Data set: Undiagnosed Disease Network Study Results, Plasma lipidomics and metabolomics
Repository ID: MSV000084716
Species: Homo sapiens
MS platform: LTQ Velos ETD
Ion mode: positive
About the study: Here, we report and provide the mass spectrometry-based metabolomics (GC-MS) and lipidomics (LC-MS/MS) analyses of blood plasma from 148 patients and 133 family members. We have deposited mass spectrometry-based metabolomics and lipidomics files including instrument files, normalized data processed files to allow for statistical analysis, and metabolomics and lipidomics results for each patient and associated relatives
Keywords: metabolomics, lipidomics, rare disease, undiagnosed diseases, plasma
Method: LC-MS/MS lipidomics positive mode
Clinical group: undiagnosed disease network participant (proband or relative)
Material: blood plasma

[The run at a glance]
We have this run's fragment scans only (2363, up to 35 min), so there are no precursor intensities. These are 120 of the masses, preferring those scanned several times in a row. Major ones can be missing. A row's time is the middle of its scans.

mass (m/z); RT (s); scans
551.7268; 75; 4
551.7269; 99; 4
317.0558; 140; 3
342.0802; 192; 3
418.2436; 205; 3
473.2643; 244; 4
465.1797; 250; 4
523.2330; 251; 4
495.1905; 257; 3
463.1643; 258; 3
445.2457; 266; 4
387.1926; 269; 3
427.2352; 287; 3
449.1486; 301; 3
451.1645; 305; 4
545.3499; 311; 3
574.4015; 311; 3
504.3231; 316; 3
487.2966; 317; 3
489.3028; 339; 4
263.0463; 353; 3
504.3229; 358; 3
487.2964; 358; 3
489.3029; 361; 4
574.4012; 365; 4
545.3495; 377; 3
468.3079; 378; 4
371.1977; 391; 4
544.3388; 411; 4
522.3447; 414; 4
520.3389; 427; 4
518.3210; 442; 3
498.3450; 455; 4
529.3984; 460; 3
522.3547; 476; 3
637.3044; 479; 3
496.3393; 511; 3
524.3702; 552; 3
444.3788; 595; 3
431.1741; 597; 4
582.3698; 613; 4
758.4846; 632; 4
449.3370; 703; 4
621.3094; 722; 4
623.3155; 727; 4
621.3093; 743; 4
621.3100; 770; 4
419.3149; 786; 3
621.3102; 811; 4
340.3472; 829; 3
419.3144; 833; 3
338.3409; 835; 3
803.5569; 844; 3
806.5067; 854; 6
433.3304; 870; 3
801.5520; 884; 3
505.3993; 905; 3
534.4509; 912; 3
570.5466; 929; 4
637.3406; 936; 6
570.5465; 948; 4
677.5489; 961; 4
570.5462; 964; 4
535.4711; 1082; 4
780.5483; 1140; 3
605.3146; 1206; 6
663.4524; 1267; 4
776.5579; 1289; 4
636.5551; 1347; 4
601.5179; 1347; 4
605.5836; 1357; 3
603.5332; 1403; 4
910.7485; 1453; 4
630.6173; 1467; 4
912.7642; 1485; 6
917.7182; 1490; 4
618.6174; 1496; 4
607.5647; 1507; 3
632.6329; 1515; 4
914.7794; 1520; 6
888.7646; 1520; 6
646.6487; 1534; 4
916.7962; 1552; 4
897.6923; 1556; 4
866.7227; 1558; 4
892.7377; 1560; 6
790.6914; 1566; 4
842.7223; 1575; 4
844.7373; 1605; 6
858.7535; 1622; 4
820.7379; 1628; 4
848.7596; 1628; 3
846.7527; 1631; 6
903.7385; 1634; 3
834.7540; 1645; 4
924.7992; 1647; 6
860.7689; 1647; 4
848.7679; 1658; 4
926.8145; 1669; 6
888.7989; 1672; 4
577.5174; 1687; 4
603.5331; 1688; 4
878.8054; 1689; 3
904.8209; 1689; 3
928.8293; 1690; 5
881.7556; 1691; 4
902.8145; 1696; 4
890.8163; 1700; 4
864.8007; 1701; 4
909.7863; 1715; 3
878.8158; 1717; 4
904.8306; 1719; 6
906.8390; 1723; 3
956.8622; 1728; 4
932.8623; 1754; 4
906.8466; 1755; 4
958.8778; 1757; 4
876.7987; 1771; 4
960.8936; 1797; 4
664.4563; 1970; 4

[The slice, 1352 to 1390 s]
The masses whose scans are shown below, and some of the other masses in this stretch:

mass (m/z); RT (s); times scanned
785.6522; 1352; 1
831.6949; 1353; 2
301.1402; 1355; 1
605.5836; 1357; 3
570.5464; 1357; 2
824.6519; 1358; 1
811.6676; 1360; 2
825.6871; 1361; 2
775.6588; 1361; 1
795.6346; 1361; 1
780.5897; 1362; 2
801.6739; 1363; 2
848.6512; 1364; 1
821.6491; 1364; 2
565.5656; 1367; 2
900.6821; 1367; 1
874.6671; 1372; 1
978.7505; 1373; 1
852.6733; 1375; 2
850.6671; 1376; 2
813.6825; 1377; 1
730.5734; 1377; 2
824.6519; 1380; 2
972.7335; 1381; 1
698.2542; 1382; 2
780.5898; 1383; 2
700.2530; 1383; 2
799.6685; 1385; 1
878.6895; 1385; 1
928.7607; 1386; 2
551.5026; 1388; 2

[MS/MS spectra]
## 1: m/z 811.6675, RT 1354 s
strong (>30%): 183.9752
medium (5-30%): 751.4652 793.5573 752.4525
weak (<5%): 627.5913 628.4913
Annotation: Ion formula probably C47H92N2O6P+. This scan alone may not settle the call.

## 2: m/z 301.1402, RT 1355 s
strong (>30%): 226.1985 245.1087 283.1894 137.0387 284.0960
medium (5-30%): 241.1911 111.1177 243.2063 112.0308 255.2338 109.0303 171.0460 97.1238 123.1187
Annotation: Ion formula probably C16H22NaO4+. This scan alone may not settle the call.

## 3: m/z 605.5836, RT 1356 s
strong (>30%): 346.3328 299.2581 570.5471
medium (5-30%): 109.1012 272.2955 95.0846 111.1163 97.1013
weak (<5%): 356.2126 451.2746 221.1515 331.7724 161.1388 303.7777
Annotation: Losses from the precursor: H2O + NH3 to 570.5471. Small ions: 111.1163 C8H15+, 109.1012 C8H13+, 97.1013 C7H13+.

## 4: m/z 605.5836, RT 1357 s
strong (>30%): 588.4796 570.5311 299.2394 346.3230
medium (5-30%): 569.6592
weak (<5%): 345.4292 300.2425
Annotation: Reads as inorganic or metal-containing ion. This scan alone may not settle the call. Confidence 0.78.

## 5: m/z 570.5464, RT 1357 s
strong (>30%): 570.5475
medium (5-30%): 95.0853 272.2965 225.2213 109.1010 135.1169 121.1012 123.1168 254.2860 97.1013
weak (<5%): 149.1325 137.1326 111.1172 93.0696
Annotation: Ion formula probably C35H72NO4+. This scan alone may not settle the call. Confidence 0.68.
Annotated peaks: 93.0696 = C7H9+; 95.0853 = C7H11+; 97.1013 = C7H13+; 109.1010 = C8H13+; 111.1172 = C8H15+; 121.1012 = C9H13+; 123.1168 = C9H15+; 135.1169 = C10H15+; 137.1326 = C10H17+; 149.1325 = C11H17+; 225.2213 = C15H29O+; 570.5475 = C35H72NO4+ (precursor)

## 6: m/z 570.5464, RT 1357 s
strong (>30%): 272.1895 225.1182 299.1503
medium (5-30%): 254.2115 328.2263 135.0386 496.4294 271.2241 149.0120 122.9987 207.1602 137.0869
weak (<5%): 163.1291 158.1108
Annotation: Ion formula probably C35H72NO4+. This scan alone may not settle the call.

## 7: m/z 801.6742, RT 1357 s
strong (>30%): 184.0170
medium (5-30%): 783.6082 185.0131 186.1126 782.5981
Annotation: Ion formula probably C46H92N2O6P+. What was isolated is the M+2 isotope of that ion.

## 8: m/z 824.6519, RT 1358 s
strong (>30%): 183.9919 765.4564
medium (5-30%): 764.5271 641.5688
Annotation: Ion formula probably C48H91NO7P+. Confidence 0.56.
Annotated peaks: 183.9919 = C7H5O4P+•

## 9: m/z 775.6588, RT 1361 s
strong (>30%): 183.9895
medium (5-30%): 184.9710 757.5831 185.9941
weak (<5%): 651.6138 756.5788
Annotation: Ion formula probably C44H90N2O6P+. What was isolated is the M+2 isotope of that ion.

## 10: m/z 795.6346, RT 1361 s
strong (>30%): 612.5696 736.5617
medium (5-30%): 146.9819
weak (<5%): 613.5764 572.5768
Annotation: Likely formula C44H89N2O6P ([M+Na]+, ion C44H89N2NaO6P+). Confidence 0.78. Likely class: Sphingolipids.
Annotated peaks: 146.9819 = C2H5NaO4P+; 736.5617 = C41H80NNaO6P+

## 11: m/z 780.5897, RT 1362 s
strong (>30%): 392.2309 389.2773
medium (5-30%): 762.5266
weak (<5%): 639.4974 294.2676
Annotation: A weak lead: PE 40:3, C45H84NO8P, [M+H-H2O]+. This scan alone may not settle the call. Confidence 0.63.

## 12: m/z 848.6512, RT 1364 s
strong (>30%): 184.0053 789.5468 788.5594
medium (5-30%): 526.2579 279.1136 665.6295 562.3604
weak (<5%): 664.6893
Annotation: The ion is C50H91NO7P+. This scan alone may not settle the call. Some main peaks are unassigned, so the spectrum may be mixed.

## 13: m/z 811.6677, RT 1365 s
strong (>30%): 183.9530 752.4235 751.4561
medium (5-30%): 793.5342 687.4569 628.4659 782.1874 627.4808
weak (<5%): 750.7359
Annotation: Ion formula probably C47H92N2O6P+. This scan alone may not settle the call. Some main peaks are unassigned, so the spectrum may be mixed.

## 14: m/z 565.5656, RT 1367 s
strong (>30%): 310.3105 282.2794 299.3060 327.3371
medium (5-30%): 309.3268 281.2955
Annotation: Likely N-[2-(hexadecanoylamino)ethyl]octadecanamide, CCCCCCCCCCCCCCCCCC(=O)NCCNC(=O)CCCCCCCCCCCCCCC or a close isomer (C36H72N2O2, [M+H]+). Confidence 0.73. Likely class: Fatty Acyls.
Annotated peaks: 281.2955 = C18H37N2+; 282.2794 = C18H36NO+; 299.3060 = C18H39N2O+; 309.3268 = C20H41N2+; 310.3105 = C20H40NO+; 327.3371 = C20H43N2O+

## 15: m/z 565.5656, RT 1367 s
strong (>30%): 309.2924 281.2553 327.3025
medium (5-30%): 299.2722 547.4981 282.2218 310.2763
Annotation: The ion is C36H73N2O2+. This scan alone may not settle the call.

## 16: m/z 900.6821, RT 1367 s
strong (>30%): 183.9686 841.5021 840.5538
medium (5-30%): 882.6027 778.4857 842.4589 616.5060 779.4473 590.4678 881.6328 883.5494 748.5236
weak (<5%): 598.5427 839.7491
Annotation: Ion formula probably C54H95NO7P+. This scan alone may not settle the call. Some main peaks are unassigned, so the spectrum may be mixed.

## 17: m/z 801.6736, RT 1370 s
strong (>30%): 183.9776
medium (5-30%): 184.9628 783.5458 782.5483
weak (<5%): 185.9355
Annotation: Ion formula probably C46H92N2O6P+. What was isolated is the M+2 isotope of that ion.

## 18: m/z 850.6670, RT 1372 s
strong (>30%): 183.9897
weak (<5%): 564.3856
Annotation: Ion formula probably C50H93NO7P+. Some main peaks are unassigned, so the spectrum may be mixed.

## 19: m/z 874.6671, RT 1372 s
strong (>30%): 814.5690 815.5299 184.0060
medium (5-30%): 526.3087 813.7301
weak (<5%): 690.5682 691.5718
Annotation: Ion formula probably C52H93NO7P+. This scan alone may not settle the call. Some main peaks are unassigned, so the spectrum may be mixed.

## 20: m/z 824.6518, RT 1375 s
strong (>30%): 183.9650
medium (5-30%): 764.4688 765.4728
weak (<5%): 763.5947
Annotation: Ion formula probably C48H91NO7P+. This scan alone may not settle the call. Confidence 0.70.
Annotated peaks: 183.9650 = C2H3NO7P+

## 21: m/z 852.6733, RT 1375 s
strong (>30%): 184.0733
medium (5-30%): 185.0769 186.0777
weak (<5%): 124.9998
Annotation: Likely the lipid PC O-42:5 (C50H92NO7P, [M+H]+). What was isolated is the M+2 isotope of that ion. Confidence 0.76.

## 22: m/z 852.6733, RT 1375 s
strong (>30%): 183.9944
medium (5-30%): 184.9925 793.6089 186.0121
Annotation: A weak lead: PC 42:3, C50H94NO8P, [M+H-H2O]+. What was isolated is the M+2 isotope of that ion. Confidence 0.61.

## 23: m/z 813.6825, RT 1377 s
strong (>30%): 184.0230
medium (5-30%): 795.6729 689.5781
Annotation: The ion is C47H94N2O6P+. This scan alone may not settle the call.

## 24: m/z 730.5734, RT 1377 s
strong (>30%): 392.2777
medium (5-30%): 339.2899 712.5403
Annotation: The ion is C41H81NO7P+.

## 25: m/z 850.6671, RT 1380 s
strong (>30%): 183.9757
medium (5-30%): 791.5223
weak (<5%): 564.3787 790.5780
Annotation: Ion formula probably C50H93NO7P+.

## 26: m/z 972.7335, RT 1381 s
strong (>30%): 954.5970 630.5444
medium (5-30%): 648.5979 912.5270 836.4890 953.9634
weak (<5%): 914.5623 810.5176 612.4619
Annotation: Ion formula probably C54H102NO13+. This scan alone may not settle the call. Some main peaks are unassigned, so the spectrum may be mixed.

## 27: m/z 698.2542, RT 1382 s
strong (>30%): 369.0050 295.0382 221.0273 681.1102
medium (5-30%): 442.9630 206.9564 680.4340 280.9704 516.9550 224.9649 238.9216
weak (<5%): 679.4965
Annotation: Reads as siloxane background ion. This scan alone may not settle the call. Confidence 0.93.

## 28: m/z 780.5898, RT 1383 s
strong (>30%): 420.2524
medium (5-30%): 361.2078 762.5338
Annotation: The ion is C45H83NO7P+. Confidence 0.92. Likely class: Glycerophospholipids. This scan alone may not settle the call.

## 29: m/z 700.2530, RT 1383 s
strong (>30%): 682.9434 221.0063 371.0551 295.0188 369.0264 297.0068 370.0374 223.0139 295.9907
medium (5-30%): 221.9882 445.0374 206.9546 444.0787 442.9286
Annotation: Reads as siloxane background ion. This scan alone may not settle the call. Confidence 0.93.

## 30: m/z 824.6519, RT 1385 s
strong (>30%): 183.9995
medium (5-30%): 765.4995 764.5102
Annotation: Ion formula probably C48H91NO7P+. This scan alone may not settle the call.

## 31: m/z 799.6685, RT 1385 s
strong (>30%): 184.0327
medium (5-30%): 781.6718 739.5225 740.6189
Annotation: Ion formula probably C46H92N2O6P+. This scan alone may not settle the call.

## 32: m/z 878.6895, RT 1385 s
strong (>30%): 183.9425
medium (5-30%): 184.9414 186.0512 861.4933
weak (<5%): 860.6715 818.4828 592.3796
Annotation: Ion formula probably C52H95NO7P+. What was isolated is the M+2 isotope of that ion.

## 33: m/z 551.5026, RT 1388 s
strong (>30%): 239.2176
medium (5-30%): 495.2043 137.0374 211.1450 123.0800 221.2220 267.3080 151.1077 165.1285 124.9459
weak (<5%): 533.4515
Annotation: The ion is C35H67O4+. This scan alone may not settle the call.

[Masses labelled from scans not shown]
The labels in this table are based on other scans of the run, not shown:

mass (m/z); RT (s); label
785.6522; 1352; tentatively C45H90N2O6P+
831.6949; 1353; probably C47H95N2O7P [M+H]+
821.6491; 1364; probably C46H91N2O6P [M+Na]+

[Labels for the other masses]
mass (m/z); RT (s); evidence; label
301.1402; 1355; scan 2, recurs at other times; tentatively C16H22NaO4+ (perhaps background, or a peak's tail)
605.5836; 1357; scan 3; unlabelled
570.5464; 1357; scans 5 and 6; tentatively C35H72NO4+
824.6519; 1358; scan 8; tentatively C48H91NO7P+
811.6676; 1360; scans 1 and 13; tentatively C47H92N2O6P+
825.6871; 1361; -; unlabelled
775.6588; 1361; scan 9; perhaps an isotope peak of C44H90N2O6P+
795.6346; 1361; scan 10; probably C44H89N2O6P [M+Na]+
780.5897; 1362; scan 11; tentatively PE 40:3, C45H84NO8P [M+H-H2O]+
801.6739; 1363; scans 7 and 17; perhaps an isotope peak of C46H92N2O6P+
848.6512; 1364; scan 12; probably C50H91NO7P+ (the spectrum may be mixed)
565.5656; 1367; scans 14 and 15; likely N-[2-(hexadecanoylamino)ethyl]octadecanamide or an isomer, C36H72N2O2 [M+H]+, usually a lab contaminant
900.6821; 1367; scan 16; tentatively C54H95NO7P+ (the spectrum may be mixed)
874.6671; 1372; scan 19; tentatively C52H93NO7P+ (the spectrum may be mixed)
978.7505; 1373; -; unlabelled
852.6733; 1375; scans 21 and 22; perhaps an isotope peak of C50H93NO7P+
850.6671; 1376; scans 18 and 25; tentatively C50H93NO7P+ (the spectrum may be mixed)
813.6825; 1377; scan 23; probably C47H94N2O6P+
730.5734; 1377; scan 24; probably C41H81NO7P+
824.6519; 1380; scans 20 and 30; tentatively C48H91NO7P+
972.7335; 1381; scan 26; tentatively C54H102NO13+ (the spectrum may be mixed)
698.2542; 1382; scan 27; probably a siloxane background ion
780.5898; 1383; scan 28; probably C45H83NO7P+
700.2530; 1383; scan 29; probably a siloxane background ion
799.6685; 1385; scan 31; tentatively C46H92N2O6P+
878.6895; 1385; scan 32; perhaps an isotope peak of C52H95NO7P+
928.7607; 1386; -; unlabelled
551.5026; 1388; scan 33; probably C35H67O4+